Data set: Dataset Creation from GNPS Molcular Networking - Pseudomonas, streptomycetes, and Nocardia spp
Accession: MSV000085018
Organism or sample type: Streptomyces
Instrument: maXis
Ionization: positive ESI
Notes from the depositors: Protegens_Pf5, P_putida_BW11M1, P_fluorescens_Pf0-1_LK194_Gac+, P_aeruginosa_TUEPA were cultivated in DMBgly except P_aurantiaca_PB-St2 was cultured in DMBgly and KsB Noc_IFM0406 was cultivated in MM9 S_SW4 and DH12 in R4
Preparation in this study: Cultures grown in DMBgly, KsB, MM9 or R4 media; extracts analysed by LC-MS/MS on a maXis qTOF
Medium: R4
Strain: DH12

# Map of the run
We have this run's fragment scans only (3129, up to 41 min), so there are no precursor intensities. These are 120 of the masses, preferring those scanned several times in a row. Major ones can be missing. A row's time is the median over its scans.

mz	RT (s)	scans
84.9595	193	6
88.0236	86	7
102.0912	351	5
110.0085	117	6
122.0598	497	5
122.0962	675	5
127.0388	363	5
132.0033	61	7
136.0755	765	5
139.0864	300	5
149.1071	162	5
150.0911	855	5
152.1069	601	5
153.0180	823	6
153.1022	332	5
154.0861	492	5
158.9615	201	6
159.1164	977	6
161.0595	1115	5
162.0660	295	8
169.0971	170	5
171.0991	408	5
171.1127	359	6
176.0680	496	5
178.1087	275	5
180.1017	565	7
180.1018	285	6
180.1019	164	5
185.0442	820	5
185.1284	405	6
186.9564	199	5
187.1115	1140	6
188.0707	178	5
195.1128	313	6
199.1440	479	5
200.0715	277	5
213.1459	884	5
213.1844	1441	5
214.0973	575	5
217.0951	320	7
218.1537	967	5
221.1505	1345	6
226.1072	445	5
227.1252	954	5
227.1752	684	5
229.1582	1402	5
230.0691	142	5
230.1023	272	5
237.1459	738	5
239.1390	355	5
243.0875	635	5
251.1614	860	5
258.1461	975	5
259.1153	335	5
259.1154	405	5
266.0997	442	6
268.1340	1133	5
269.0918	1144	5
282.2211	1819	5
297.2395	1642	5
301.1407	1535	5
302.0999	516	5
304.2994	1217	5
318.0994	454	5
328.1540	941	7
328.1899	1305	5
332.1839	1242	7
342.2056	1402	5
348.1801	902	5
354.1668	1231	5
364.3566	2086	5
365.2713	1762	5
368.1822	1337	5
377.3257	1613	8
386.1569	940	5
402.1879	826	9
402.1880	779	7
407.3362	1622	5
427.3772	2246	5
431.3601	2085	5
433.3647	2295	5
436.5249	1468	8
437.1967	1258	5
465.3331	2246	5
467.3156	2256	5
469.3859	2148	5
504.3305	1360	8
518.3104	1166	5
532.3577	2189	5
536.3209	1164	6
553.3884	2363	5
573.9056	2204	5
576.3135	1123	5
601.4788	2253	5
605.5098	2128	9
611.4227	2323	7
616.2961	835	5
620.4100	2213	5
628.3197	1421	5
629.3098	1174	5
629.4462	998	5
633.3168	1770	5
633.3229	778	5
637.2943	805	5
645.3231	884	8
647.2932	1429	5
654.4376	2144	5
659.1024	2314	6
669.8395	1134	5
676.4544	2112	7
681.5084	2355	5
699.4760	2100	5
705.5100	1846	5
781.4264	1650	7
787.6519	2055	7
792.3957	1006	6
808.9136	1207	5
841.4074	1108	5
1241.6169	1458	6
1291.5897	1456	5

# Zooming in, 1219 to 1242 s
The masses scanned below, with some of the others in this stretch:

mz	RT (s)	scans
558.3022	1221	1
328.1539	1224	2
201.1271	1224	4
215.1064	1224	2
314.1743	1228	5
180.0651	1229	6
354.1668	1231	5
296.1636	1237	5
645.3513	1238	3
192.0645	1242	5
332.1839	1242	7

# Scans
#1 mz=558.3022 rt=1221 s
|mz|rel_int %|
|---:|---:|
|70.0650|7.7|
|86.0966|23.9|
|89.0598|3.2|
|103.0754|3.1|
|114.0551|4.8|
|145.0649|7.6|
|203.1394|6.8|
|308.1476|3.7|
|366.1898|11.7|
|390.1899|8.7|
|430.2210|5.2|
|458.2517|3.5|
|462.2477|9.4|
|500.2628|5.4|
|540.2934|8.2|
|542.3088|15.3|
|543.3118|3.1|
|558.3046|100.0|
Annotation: Mass differences fit H2O to 540.2934. Formula candidates: C29H45NNaO8+ 0.74. If right, neutral C29H45NO8, [M+Na]+. If C29H45NNaO8+: fragments: 540.2934 C29H43NNaO7+, 500.2628 C26H39NNaO7+, 458.2517 C24H37NNaO6+, 430.2210 C22H33NNaO6+, 390.1899 C19H29NNaO6+, 366.1898 C17H29NNaO6+, 308.1476 C14H23NNaO5+, 145.0649 C10H9O+, 114.0551 C5H8NO2+, 103.0754 C5H11O2+, 86.0966 C5H12N+, 70.0650 C4H8N+. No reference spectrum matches.

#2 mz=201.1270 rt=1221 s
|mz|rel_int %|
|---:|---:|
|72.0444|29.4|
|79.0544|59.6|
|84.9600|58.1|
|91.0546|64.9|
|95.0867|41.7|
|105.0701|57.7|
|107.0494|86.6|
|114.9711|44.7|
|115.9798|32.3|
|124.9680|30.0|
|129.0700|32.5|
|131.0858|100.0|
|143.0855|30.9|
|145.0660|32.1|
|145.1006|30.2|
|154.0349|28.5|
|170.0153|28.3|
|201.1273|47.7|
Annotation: Composition C14H17O+; not identified further.
Annotated peaks:
  m/z 79.0544 C6H7+ loss of C8H10O
  m/z 91.0546 C7H7+ loss of C7H10O
  m/z 95.0867 C7H11+ loss of C7H6O
  m/z 105.0701 C8H9+ loss of C6H8O
  m/z 107.0494 C7H7O+ loss of C7H10
  m/z 129.0700 C10H9+ loss of C4H8O
  m/z 131.0858 C10H11+ loss of C4H6O
  m/z 143.0855 C11H11+ loss of C3H6O
  m/z 145.0660 C10H9O+ loss of C4H8
  m/z 145.1006 C11H13+ loss of C3H4O
  m/z 201.1273 C14H17O+ precursor

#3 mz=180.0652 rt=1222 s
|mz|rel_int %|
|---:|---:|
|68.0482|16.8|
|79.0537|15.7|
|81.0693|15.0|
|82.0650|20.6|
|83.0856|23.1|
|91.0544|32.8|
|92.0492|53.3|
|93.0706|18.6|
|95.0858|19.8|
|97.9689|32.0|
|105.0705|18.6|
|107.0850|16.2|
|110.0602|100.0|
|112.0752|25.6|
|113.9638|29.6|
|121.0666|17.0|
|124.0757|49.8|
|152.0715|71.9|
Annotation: Likely formula C9H9NO3 ([M+H]+, ion C9H10NO3+).
Annotated peaks:
  m/z 79.0537 C6H7+ loss of C3H3NO3
  m/z 81.0693 C6H9+ loss of C3HNO3
  m/z 82.0650 C5H8N+ loss of C4H2O3
  m/z 91.0544 C7H7+ loss of C2H3NO3
  m/z 92.0492 C6H6N+ loss of C3H4O3
  m/z 93.0706 C7H9+ loss of C2HNO3
  m/z 105.0705 C8H9+ loss of CHNO3
  m/z 110.0602 C6H8NO+ loss of C3H2O2
  m/z 124.0757 C7H10NO+ loss of C2O2
  m/z 152.0715 C8H10NO2+ loss of CO

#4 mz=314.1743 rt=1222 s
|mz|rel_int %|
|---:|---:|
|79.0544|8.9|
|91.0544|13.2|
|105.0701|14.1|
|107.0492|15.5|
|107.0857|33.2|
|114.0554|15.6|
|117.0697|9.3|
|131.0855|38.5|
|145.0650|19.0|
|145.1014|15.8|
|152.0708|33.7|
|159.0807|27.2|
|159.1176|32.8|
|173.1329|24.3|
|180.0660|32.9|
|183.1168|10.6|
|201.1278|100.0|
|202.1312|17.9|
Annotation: Composition C19H24NO3+; not identified further.
Annotated peaks:
  m/z 79.0544 C6H7+
  m/z 91.0544 C7H7+
  m/z 105.0701 C8H9+
  m/z 107.0492 C7H7O+
  m/z 107.0857 C8H11+
  m/z 114.0554 C5H8NO2+
  m/z 117.0697 C9H9+ loss of C10H15NO3
  m/z 131.0855 C10H11+ loss of C9H13NO3
  m/z 145.0650 C10H9O+ loss of C9H15NO2
  m/z 145.1014 C11H13+ loss of C8H11NO3
  m/z 152.0708 C8H10NO2+ loss of C11H14O
  m/z 159.0807 C11H11O+ loss of C8H13NO2
  m/z 159.1176 C12H15+ loss of C7H9NO3
  m/z 173.1329 C13H17+ loss of C6H7NO3
  m/z 180.0660 C9H10NO3+ loss of C10H14
  m/z 183.1168 C14H15+ loss of C5H9NO3
  m/z 201.1278 C14H17O+ loss of C5H7NO2

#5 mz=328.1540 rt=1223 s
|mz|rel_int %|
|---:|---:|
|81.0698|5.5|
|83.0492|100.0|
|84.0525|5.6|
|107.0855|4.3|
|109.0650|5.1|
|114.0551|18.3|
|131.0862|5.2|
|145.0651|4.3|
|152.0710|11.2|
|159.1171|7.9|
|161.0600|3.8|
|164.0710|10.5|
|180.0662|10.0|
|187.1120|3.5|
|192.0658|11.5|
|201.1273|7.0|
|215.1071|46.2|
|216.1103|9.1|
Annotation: Composition C19H22NO4+; not identified further.
Annotated peaks:
  m/z 81.0698 C6H9+
  m/z 83.0492 C5H7O+
  m/z 107.0855 C8H11+
  m/z 109.0650 C7H9O+
  m/z 114.0551 C5H8NO2+
  m/z 131.0862 C10H11+ loss of C9H11NO4
  m/z 145.0651 C10H9O+ loss of C9H13NO3
  m/z 152.0710 C8H10NO2+ loss of C11H12O2
  m/z 159.1171 C12H15+ loss of C7H7NO4
  m/z 164.0710 C9H10NO2+ loss of C10H12O2
  m/z 180.0662 C9H10NO3+ loss of C10H12O
  m/z 192.0658 C10H10NO3+ loss of C9H12O
  m/z 201.1273 C14H17O+ loss of C5H5NO3
  m/z 215.1071 C14H15O2+ loss of C5H7NO2

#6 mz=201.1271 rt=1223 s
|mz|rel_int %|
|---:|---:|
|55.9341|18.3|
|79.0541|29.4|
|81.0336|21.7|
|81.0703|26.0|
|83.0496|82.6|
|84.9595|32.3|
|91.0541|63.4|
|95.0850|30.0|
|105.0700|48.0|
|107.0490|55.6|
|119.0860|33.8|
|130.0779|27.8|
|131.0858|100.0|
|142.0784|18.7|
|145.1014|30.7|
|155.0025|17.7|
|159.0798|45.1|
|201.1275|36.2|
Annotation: Composition C14H17O+; not identified further. A better scan would help confirm this.
Annotated peaks:
  m/z 79.0541 C6H7+ loss of C8H10O
  m/z 81.0336 C5H5O+ loss of C9H12
  m/z 81.0703 C6H9+ loss of C8H8O
  m/z 83.0496 C5H7O+ loss of C9H10
  m/z 91.0541 C7H7+ loss of C7H10O
  m/z 95.0850 C7H11+ loss of C7H6O
  m/z 105.0700 C8H9+ loss of C6H8O
  m/z 107.0490 C7H7O+ loss of C7H10
  m/z 119.0860 C9H11+ loss of C5H6O
  m/z 130.0779 C10H10+•
  m/z 131.0858 C10H11+ loss of C4H6O
  m/z 142.0784 C11H10+•
  m/z 145.1014 C11H13+ loss of C3H4O
  m/z 159.0798 C11H11O+ loss of C3H6
  m/z 201.1275 C14H17O+ precursor

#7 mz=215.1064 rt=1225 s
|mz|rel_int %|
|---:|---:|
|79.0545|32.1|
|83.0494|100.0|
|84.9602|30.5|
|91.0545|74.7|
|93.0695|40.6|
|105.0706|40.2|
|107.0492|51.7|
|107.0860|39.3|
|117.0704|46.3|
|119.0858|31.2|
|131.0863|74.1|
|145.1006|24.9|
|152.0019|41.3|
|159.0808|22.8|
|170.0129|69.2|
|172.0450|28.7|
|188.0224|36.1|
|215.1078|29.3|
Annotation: Composition C14H15O2+; not identified further.
Annotated peaks:
  m/z 79.0545 C6H7+ loss of C8H8O2
  m/z 83.0494 C5H7O+ loss of C9H8O
  m/z 91.0545 C7H7+ loss of C7H8O2
  m/z 93.0695 C7H9+ loss of C7H6O2
  m/z 105.0706 C8H9+ loss of C6H6O2
  m/z 107.0492 C7H7O+ loss of C7H8O
  m/z 107.0860 C8H11+ loss of C6H4O2
  m/z 117.0704 C9H9+ loss of C5H6O2
  m/z 119.0858 C9H11+ loss of C5H4O2
  m/z 131.0863 C10H11+ loss of C4H4O2
  m/z 145.1006 C11H13+ loss of C3H2O2
  m/z 159.0808 C11H11O+ loss of C3H4O
  m/z 215.1078 C14H15O2+ precursor

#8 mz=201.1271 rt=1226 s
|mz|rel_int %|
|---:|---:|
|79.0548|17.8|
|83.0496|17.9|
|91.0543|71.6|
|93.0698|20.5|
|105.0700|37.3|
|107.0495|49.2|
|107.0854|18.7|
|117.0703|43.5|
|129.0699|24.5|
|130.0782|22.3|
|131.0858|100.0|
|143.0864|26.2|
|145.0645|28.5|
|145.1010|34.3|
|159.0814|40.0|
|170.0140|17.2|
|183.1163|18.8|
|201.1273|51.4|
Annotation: Composition C14H17O+; not identified further.
Annotated peaks:
  m/z 79.0548 C6H7+ loss of C8H10O
  m/z 83.0496 C5H7O+ loss of C9H10
  m/z 91.0543 C7H7+ loss of C7H10O
  m/z 93.0698 C7H9+ loss of C7H8O
  m/z 105.0700 C8H9+ loss of C6H8O
  m/z 107.0495 C7H7O+ loss of C7H10
  m/z 107.0854 C8H11+ loss of C6H6O
  m/z 117.0703 C9H9+ loss of C5H8O
  m/z 129.0699 C10H9+ loss of C4H8O
  m/z 130.0782 C10H10+•
  m/z 131.0858 C10H11+ loss of C4H6O
  m/z 143.0864 C11H11+ loss of C3H6O
  m/z 145.0645 C10H9O+ loss of C4H8
  m/z 145.1010 C11H13+ loss of C3H4O
  m/z 159.0814 C11H11O+ loss of C3H6
  m/z 183.1163 C14H15+ loss of H2O
  m/z 201.1273 C14H17O+ precursor

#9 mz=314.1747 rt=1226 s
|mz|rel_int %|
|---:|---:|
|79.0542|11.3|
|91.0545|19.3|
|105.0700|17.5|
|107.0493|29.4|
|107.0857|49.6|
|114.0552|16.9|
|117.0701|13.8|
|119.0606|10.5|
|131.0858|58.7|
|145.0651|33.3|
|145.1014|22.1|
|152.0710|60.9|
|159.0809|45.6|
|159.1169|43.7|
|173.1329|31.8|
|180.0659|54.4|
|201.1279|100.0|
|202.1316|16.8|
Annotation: Composition C19H24NO3+; not identified further.
Annotated peaks:
  m/z 79.0542 C6H7+
  m/z 91.0545 C7H7+
  m/z 105.0700 C8H9+
  m/z 107.0493 C7H7O+
  m/z 107.0857 C8H11+
  m/z 114.0552 C5H8NO2+
  m/z 117.0701 C9H9+ loss of C10H15NO3
  m/z 131.0858 C10H11+ loss of C9H13NO3
  m/z 145.0651 C10H9O+ loss of C9H15NO2
  m/z 145.1014 C11H13+ loss of C8H11NO3
  m/z 152.0710 C8H10NO2+ loss of C11H14O
  m/z 159.0809 C11H11O+ loss of C8H13NO2
  m/z 159.1169 C12H15+ loss of C7H9NO3
  m/z 173.1329 C13H17+ loss of C6H7NO3
  m/z 180.0659 C9H10NO3+ loss of C10H14
  m/z 201.1279 C14H17O+ loss of C5H7NO2

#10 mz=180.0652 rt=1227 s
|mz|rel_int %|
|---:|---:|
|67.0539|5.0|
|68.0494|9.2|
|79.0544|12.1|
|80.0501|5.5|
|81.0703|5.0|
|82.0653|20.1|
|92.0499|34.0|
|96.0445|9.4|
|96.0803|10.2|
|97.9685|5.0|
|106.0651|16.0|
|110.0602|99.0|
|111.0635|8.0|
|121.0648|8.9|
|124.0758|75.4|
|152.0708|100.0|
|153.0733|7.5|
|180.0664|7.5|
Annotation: Composition C9H10NO3+; not identified further.
Annotated peaks:
  m/z 67.0539 C5H7+ loss of C4H3NO3
  m/z 68.0494 C4H6N+ loss of C5H4O3
  m/z 79.0544 C6H7+ loss of C3H3NO3
  m/z 80.0501 C5H6N+ loss of C4H4O3
  m/z 81.0703 C6H9+ loss of C3HNO3
  m/z 82.0653 C5H8N+ loss of C4H2O3
  m/z 92.0499 C6H6N+ loss of C3H4O3
  m/z 96.0445 C5H6NO+ loss of C4H4O2
  m/z 96.0803 C6H10N+ loss of C3O3
  m/z 106.0651 C7H8N+ loss of C2H2O3
  m/z 110.0602 C6H8NO+ loss of C3H2O2
  m/z 121.0648 C8H9O+ loss of CHNO2
  m/z 124.0758 C7H10NO+ loss of C2O2
  m/z 152.0708 C8H10NO2+ loss of CO
  m/z 180.0664 C9H10NO3+ precursor

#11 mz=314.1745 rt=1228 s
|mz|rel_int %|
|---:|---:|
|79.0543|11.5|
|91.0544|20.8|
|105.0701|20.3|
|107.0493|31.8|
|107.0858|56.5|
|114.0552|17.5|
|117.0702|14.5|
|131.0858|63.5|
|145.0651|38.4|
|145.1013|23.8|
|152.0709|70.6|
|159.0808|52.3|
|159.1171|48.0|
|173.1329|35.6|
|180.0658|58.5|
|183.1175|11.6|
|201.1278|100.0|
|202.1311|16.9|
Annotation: Composition C19H24NO3+; not identified further.
Annotated peaks:
  m/z 79.0543 C6H7+
  m/z 91.0544 C7H7+
  m/z 105.0701 C8H9+
  m/z 107.0493 C7H7O+
  m/z 107.0858 C8H11+
  m/z 114.0552 C5H8NO2+
  m/z 117.0702 C9H9+ loss of C10H15NO3
  m/z 131.0858 C10H11+ loss of C9H13NO3
  m/z 145.0651 C10H9O+ loss of C9H15NO2
  m/z 145.1013 C11H13+ loss of C8H11NO3
  m/z 152.0709 C8H10NO2+ loss of C11H14O
  m/z 159.0808 C11H11O+ loss of C8H13NO2
  m/z 159.1171 C12H15+ loss of C7H9NO3
  m/z 173.1329 C13H17+ loss of C6H7NO3
  m/z 180.0658 C9H10NO3+ loss of C10H14
  m/z 183.1175 C14H15+ loss of C5H9NO3
  m/z 201.1278 C14H17O+ loss of C5H7NO2

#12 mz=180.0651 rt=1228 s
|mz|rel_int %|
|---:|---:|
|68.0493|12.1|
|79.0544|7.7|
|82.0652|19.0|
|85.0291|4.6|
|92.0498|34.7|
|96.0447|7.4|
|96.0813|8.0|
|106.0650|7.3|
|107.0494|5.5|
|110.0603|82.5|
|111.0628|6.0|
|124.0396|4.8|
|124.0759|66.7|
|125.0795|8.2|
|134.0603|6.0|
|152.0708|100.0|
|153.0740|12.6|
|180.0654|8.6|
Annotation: Composition C9H10NO3+; not identified further.
Annotated peaks:
  m/z 68.0493 C4H6N+ loss of C5H4O3
  m/z 79.0544 C6H7+ loss of C3H3NO3
  m/z 82.0652 C5H8N+ loss of C4H2O3
  m/z 85.0291 C4H5O2+ loss of C5H5NO
  m/z 92.0498 C6H6N+ loss of C3H4O3
  m/z 96.0447 C5H6NO+ loss of C4H4O2
  m/z 96.0813 C6H10N+ loss of C3O3
  m/z 106.0650 C7H8N+ loss of C2H2O3
  m/z 107.0494 C7H7O+ loss of C2H3NO2
  m/z 110.0603 C6H8NO+ loss of C3H2O2
  m/z 124.0396 C6H6NO2+ loss of C3H4O
  m/z 124.0759 C7H10NO+ loss of C2O2
  m/z 134.0603 C8H8NO+ loss of CH2O2
  m/z 152.0708 C8H10NO2+ loss of CO
  m/z 180.0654 C9H10NO3+ precursor

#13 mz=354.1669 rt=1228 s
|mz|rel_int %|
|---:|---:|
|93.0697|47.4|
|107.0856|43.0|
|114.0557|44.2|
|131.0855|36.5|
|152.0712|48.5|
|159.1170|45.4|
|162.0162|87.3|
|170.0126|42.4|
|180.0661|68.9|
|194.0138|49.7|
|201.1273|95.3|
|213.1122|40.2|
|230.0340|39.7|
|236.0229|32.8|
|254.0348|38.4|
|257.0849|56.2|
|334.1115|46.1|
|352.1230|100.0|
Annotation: By mass alone: 159.1170 C12H15+, 152.0712 C8H10NO2+, 131.0855 C10H11+, 114.0557 C5H8NO2+, 107.0856 C8H11+, 93.0697 C7H9+. No confident formula. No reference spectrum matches.

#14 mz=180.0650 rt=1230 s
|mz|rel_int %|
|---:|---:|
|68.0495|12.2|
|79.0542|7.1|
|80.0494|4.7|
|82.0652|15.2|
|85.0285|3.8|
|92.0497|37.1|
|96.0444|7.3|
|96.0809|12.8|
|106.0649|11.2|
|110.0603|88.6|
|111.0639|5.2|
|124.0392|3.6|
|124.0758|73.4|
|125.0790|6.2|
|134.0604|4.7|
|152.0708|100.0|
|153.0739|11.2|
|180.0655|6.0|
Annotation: Composition C9H10NO3+; not identified further.
Annotated peaks:
  m/z 68.0495 C4H6N+ loss of C5H4O3
  m/z 79.0542 C6H7+ loss of C3H3NO3
  m/z 80.0494 C5H6N+ loss of C4H4O3
  m/z 82.0652 C5H8N+ loss of C4H2O3
  m/z 92.0497 C6H6N+ loss of C3H4O3
  m/z 96.0444 C5H6NO+ loss of C4H4O2
  m/z 96.0809 C6H10N+ loss of C3O3
  m/z 106.0649 C7H8N+ loss of C2H2O3
  m/z 110.0603 C6H8NO+ loss of C3H2O2
  m/z 124.0758 C7H10NO+ loss of C2O2
  m/z 134.0604 C8H8NO+ loss of CH2O2
  m/z 152.0708 C8H10NO2+ loss of CO
  m/z 180.0655 C9H10NO3+ precursor

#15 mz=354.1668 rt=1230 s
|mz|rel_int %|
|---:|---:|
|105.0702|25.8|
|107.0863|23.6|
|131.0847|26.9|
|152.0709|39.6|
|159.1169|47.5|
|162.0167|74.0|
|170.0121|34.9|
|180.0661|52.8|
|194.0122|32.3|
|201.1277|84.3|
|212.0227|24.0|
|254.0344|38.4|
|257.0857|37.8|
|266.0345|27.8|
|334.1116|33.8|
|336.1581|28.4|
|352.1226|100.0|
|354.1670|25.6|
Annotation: Mass differences fit H2O to 336.1581. By mass alone: 159.1169 C12H15+, 152.0709 C8H10NO2+, 107.0863 C8H11+, 105.0702 C8H9+. No confident formula. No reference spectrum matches.

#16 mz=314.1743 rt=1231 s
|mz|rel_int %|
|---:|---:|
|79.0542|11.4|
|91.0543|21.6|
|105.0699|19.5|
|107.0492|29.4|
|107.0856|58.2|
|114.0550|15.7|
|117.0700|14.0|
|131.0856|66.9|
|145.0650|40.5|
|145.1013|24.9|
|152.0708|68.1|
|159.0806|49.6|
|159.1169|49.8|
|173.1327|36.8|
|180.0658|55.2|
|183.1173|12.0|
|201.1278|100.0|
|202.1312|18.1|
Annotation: Composition C19H24NO3+; not identified further.
Annotated peaks:
  m/z 79.0542 C6H7+
  m/z 91.0543 C7H7+
  m/z 105.0699 C8H9+
  m/z 107.0492 C7H7O+
  m/z 107.0856 C8H11+
  m/z 114.0550 C5H8NO2+
  m/z 117.0700 C9H9+ loss of C10H15NO3
  m/z 131.0856 C10H11+ loss of C9H13NO3
  m/z 145.0650 C10H9O+ loss of C9H15NO2
  m/z 145.1013 C11H13+ loss of C8H11NO3
  m/z 152.0708 C8H10NO2+ loss of C11H14O
  m/z 159.0806 C11H11O+ loss of C8H13NO2
  m/z 159.1169 C12H15+ loss of C7H9NO3
  m/z 173.1327 C13H17+ loss of C6H7NO3
  m/z 180.0658 C9H10NO3+ loss of C10H14
  m/z 183.1173 C14H15+ loss of C5H9NO3
  m/z 201.1278 C14H17O+ loss of C5H7NO2

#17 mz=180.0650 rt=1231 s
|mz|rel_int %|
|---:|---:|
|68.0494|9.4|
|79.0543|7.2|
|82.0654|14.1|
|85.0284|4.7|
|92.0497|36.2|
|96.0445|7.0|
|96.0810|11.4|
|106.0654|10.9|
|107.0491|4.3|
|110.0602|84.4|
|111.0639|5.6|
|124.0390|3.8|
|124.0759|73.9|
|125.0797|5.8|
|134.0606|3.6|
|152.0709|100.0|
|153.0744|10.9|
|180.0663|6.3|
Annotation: Composition C9H10NO3+; not identified further.
Annotated peaks:
  m/z 68.0494 C4H6N+ loss of C5H4O3
  m/z 79.0543 C6H7+ loss of C3H3NO3
  m/z 82.0654 C5H8N+ loss of C4H2O3
  m/z 85.0284 C4H5O2+ loss of C5H5NO
  m/z 92.0497 C6H6N+ loss of C3H4O3
  m/z 96.0445 C5H6NO+ loss of C4H4O2
  m/z 96.0810 C6H10N+ loss of C3O3
  m/z 106.0654 C7H8N+ loss of C2H2O3
  m/z 107.0491 C7H7O+ loss of C2H3NO2
  m/z 110.0602 C6H8NO+ loss of C3H2O2
  m/z 124.0759 C7H10NO+ loss of C2O2
  m/z 152.0709 C8H10NO2+ loss of CO
  m/z 180.0663 C9H10NO3+ precursor

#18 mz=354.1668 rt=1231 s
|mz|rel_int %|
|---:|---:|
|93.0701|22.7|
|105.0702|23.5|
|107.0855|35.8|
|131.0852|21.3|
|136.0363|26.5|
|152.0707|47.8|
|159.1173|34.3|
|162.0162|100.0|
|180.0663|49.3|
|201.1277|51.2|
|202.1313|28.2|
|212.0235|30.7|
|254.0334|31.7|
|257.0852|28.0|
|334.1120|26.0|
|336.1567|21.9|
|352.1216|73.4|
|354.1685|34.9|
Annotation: Mass differences fit H2O to 336.1567. By mass alone: 159.1173 C12H15+, 152.0707 C8H10NO2+, 131.0852 C10H11+, 107.0855 C8H11+, 105.0702 C8H9+, 93.0701 C7H9+. No confident formula. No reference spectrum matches.

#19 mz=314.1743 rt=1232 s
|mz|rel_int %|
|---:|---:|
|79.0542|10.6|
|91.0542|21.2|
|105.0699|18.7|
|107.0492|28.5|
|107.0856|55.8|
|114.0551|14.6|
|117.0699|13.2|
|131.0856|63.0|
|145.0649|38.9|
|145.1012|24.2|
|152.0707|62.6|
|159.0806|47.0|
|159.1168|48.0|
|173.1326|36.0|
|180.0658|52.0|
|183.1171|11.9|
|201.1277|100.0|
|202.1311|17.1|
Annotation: Composition C19H24NO3+; not identified further.
Annotated peaks:
  m/z 79.0542 C6H7+
  m/z 91.0542 C7H7+
  m/z 105.0699 C8H9+
  m/z 107.0492 C7H7O+
  m/z 107.0856 C8H11+
  m/z 114.0551 C5H8NO2+
  m/z 117.0699 C9H9+ loss of C10H15NO3
  m/z 131.0856 C10H11+ loss of C9H13NO3
  m/z 145.0649 C10H9O+ loss of C9H15NO2
  m/z 145.1012 C11H13+ loss of C8H11NO3
  m/z 152.0707 C8H10NO2+ loss of C11H14O
  m/z 159.0806 C11H11O+ loss of C8H13NO2
  m/z 159.1168 C12H15+ loss of C7H9NO3
  m/z 173.1326 C13H17+ loss of C6H7NO3
  m/z 180.0658 C9H10NO3+ loss of C10H14
  m/z 183.1171 C14H15+ loss of C5H9NO3
  m/z 201.1277 C14H17O+ loss of C5H7NO2

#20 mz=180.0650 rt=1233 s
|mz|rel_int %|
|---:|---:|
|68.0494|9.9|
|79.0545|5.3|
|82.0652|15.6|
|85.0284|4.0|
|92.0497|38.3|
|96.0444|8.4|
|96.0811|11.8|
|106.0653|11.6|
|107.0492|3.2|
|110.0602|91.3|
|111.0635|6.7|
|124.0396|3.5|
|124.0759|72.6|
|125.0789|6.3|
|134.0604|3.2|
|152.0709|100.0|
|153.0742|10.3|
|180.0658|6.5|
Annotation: Composition C9H10NO3+; not identified further.
Annotated peaks:
  m/z 68.0494 C4H6N+ loss of C5H4O3
  m/z 79.0545 C6H7+ loss of C3H3NO3
  m/z 82.0652 C5H8N+ loss of C4H2O3
  m/z 92.0497 C6H6N+ loss of C3H4O3
  m/z 96.0444 C5H6NO+ loss of C4H4O2
  m/z 96.0811 C6H10N+ loss of C3O3
  m/z 106.0653 C7H8N+ loss of C2H2O3
  m/z 110.0602 C6H8NO+ loss of C3H2O2
  m/z 124.0759 C7H10NO+ loss of C2O2
  m/z 152.0709 C8H10NO2+ loss of CO
  m/z 180.0658 C9H10NO3+ precursor

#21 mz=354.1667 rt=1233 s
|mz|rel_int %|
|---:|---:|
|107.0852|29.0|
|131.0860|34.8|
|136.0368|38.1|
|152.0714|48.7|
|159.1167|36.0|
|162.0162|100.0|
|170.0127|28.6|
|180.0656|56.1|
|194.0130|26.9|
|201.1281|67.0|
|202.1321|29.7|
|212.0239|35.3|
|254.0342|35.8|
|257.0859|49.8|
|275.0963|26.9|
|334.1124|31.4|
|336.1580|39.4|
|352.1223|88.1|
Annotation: Mass differences fit H2O to 336.1580. By mass alone: 159.1167 C12H15+, 152.0714 C8H10NO2+, 131.0860 C10H11+, 107.0852 C8H11+. No confident formula. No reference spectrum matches.

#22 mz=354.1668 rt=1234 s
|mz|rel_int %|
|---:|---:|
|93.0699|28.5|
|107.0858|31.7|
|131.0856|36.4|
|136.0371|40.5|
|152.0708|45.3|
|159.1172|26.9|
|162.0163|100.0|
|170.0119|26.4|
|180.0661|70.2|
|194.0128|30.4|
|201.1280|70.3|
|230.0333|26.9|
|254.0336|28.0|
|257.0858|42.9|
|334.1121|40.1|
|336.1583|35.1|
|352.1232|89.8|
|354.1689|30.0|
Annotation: Mass differences fit H2O to 336.1583. By mass alone: 159.1172 C12H15+, 152.0708 C8H10NO2+, 131.0856 C10H11+, 107.0858 C8H11+, 93.0699 C7H9+. No confident formula. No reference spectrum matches.

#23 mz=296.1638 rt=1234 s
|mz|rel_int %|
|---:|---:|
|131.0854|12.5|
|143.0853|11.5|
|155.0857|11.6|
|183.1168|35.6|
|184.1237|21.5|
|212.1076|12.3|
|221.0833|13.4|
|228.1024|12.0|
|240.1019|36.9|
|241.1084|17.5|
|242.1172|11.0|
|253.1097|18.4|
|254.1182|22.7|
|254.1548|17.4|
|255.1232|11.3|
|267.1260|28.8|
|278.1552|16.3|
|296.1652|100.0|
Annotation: Composition C19H22NO2+; not identified further.
Annotated peaks:
  m/z 131.0854 C10H11+ loss of C9H11NO2
  m/z 143.0853 C11H11+ loss of C8H11NO2
  m/z 155.0857 C12H11+ loss of C7H11NO2
  m/z 183.1168 C14H15+ loss of C5H7NO2
  m/z 212.1076 C14H14NO+ loss of C5H8O
  m/z 221.0833 C15H11NO+•
  m/z 228.1024 C14H14NO2+ loss of C5H8
  m/z 240.1019 C15H14NO2+ loss of C4H8
  m/z 242.1172 C15H16NO2+ loss of C4H6
  m/z 253.1097 C16H15NO2+•
  m/z 254.1182 C16H16NO2+ loss of C3H6
  m/z 254.1548 C17H20NO+ loss of C2H2O
  m/z 267.1260 C17H17NO2+•
  m/z 278.1552 C19H20NO+ loss of H2O
  m/z 296.1652 C19H22NO2+ precursor

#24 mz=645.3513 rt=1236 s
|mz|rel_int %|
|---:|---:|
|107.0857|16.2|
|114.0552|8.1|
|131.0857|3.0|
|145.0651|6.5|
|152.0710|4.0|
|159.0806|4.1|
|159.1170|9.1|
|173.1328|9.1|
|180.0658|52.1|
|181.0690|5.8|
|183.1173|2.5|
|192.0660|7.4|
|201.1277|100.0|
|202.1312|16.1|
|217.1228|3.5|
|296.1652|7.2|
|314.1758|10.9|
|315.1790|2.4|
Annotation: By mass alone: 173.1328 C13H17+, 159.1170 C12H15+, 114.0552 C5H8NO2+, 107.0857 C8H11+. Formula candidates: C30H53N4O9S+ 0.13. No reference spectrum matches.

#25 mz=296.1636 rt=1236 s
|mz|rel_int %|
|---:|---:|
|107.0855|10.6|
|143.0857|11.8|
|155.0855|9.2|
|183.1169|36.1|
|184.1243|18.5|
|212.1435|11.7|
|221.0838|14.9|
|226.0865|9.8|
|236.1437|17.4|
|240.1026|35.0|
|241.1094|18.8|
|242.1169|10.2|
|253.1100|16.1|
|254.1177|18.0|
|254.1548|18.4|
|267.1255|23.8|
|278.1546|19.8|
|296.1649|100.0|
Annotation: Composition C19H22NO2+; not identified further.
Annotated peaks:
  m/z 107.0855 C8H11+ loss of C11H11NO2
  m/z 143.0857 C11H11+ loss of C8H11NO2
  m/z 155.0855 C12H11+ loss of C7H11NO2
  m/z 183.1169 C14H15+ loss of C5H7NO2
  m/z 184.1243 C14H16+•
  m/z 212.1435 C15H18N+ loss of C4H4O2
  m/z 221.0838 C15H11NO+•
  m/z 226.0865 C14H12NO2+ loss of C5H10
  m/z 236.1437 C17H18N+ loss of C2H4O2
  m/z 240.1026 C15H14NO2+ loss of C4H8
  m/z 241.1094 C15H15NO2+•
  m/z 253.1100 C16H15NO2+•
  m/z 254.1177 C16H16NO2+ loss of C3H6
  m/z 254.1548 C17H20NO+ loss of C2H2O
  m/z 267.1255 C17H17NO2+•
  m/z 278.1546 C19H20NO+ loss of H2O
  m/z 296.1649 C19H22NO2+ precursor

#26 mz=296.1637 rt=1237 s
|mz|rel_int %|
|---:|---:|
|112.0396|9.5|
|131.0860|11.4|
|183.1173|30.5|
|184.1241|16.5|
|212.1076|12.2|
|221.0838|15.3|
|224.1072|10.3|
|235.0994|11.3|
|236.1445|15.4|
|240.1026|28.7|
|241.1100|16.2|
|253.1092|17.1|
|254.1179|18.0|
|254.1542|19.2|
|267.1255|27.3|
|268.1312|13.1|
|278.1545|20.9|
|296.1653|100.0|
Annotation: Composition C19H22NO2+; not identified further.
Annotated peaks:
  m/z 112.0396 C5H6NO2+ loss of C14H16
  m/z 131.0860 C10H11+ loss of C9H11NO2
  m/z 183.1173 C14H15+ loss of C5H7NO2
  m/z 184.1241 C14H16+•
  m/z 212.1076 C14H14NO+ loss of C5H8O
  m/z 221.0838 C15H11NO+•
  m/z 224.1072 C15H14NO+ loss of C4H8O
  m/z 235.0994 C16H13NO+•
  m/z 236.1445 C17H18N+ loss of C2H4O2
  m/z 240.1026 C15H14NO2+ loss of C4H8
  m/z 241.1100 C15H15NO2+•
  m/z 253.1092 C16H15NO2+•
  m/z 254.1179 C16H16NO2+ loss of C3H6
  m/z 254.1542 C17H20NO+ loss of C2H2O
  m/z 267.1255 C17H17NO2+•
  m/z 278.1545 C19H20NO+ loss of H2O
  m/z 296.1653 C19H22NO2+ precursor

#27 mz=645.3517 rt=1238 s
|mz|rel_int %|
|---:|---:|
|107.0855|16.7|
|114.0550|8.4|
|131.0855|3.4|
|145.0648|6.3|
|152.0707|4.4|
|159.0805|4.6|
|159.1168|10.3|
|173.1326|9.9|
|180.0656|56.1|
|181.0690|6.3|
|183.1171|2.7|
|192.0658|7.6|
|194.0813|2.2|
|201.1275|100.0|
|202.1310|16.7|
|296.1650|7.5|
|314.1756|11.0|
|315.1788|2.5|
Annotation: By mass alone: 173.1326 C13H17+, 159.1168 C12H15+, 114.0550 C5H8NO2+, 107.0855 C8H11+. Formula candidates: C30H53N4O9S+ 0.13. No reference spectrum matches.

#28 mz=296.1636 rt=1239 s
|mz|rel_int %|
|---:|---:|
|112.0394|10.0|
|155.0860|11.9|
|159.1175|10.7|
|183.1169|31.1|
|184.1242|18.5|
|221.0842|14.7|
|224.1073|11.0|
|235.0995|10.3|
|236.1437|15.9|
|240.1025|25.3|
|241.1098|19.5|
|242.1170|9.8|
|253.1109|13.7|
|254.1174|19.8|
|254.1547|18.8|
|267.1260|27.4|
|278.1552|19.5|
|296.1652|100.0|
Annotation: Composition C19H22NO2+; not identified further.
Annotated peaks:
  m/z 112.0394 C5H6NO2+ loss of C14H16
  m/z 155.0860 C12H11+ loss of C7H11NO2
  m/z 159.1175 C12H15+ loss of C7H7NO2
  m/z 183.1169 C14H15+ loss of C5H7NO2
  m/z 184.1242 C14H16+•
  m/z 221.0842 C15H11NO+•
  m/z 224.1073 C15H14NO+ loss of C4H8O
  m/z 235.0995 C16H13NO+•
  m/z 236.1437 C17H18N+ loss of C2H4O2
  m/z 240.1025 C15H14NO2+ loss of C4H8
  m/z 241.1098 C15H15NO2+•
  m/z 242.1170 C15H16NO2+ loss of C4H6
  m/z 253.1109 C16H15NO2+•
  m/z 254.1174 C16H16NO2+ loss of C3H6
  m/z 254.1547 C17H20NO+ loss of C2H2O
  m/z 267.1260 C17H17NO2+•
  m/z 278.1552 C19H20NO+ loss of H2O
  m/z 296.1652 C19H22NO2+ precursor

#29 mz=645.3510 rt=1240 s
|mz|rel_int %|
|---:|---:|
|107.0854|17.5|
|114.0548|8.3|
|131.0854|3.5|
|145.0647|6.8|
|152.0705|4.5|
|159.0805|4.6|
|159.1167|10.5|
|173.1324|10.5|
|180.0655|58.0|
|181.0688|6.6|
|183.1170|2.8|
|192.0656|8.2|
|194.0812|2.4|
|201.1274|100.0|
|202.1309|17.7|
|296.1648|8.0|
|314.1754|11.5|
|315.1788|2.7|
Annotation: By mass alone: 173.1324 C13H17+, 159.1167 C12H15+, 114.0548 C5H8NO2+, 107.0854 C8H11+. No confident formula. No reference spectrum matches.

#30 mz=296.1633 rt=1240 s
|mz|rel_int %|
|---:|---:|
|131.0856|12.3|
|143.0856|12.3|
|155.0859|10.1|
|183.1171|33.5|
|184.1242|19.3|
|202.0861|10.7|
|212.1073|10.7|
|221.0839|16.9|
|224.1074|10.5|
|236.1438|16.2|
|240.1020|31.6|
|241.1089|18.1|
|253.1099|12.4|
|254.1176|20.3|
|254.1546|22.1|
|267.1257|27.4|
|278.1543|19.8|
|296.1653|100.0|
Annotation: Composition C19H22NO2+; not identified further.
Annotated peaks:
  m/z 131.0856 C10H11+ loss of C9H11NO2
  m/z 143.0856 C11H11+ loss of C8H11NO2
  m/z 155.0859 C12H11+ loss of C7H11NO2
  m/z 183.1171 C14H15+ loss of C5H7NO2
  m/z 184.1242 C14H16+•
  m/z 202.0861 C12H12NO2+ loss of C7H10
  m/z 212.1073 C14H14NO+ loss of C5H8O
  m/z 221.0839 C15H11NO+•
  m/z 224.1074 C15H14NO+ loss of C4H8O
  m/z 236.1438 C17H18N+ loss of C2H4O2
  m/z 240.1020 C15H14NO2+ loss of C4H8
  m/z 253.1099 C16H15NO2+•
  m/z 254.1176 C16H16NO2+ loss of C3H6
  m/z 254.1546 C17H20NO+ loss of C2H2O
  m/z 267.1257 C17H17NO2+•
  m/z 278.1543 C19H20NO+ loss of H2O
  m/z 296.1653 C19H22NO2+ precursor

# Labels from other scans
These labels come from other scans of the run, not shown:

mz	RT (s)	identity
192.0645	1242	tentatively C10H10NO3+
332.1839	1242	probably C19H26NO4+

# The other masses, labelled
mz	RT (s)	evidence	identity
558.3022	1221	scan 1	unknown
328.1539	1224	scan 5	C19H22NO4+
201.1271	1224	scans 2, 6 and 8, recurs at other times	C14H17O+ (perhaps background, or a peak's tail)
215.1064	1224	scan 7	C14H15O2+
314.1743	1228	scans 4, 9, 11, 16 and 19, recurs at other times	C19H24NO3+ (perhaps background, or a peak's tail)
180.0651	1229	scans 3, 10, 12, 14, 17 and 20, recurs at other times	probably C9H9NO3 [M+H]+ (perhaps background, or a peak's tail)
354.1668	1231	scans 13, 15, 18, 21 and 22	unknown
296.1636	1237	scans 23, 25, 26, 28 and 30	C19H22NO2+
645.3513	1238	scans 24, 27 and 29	unknown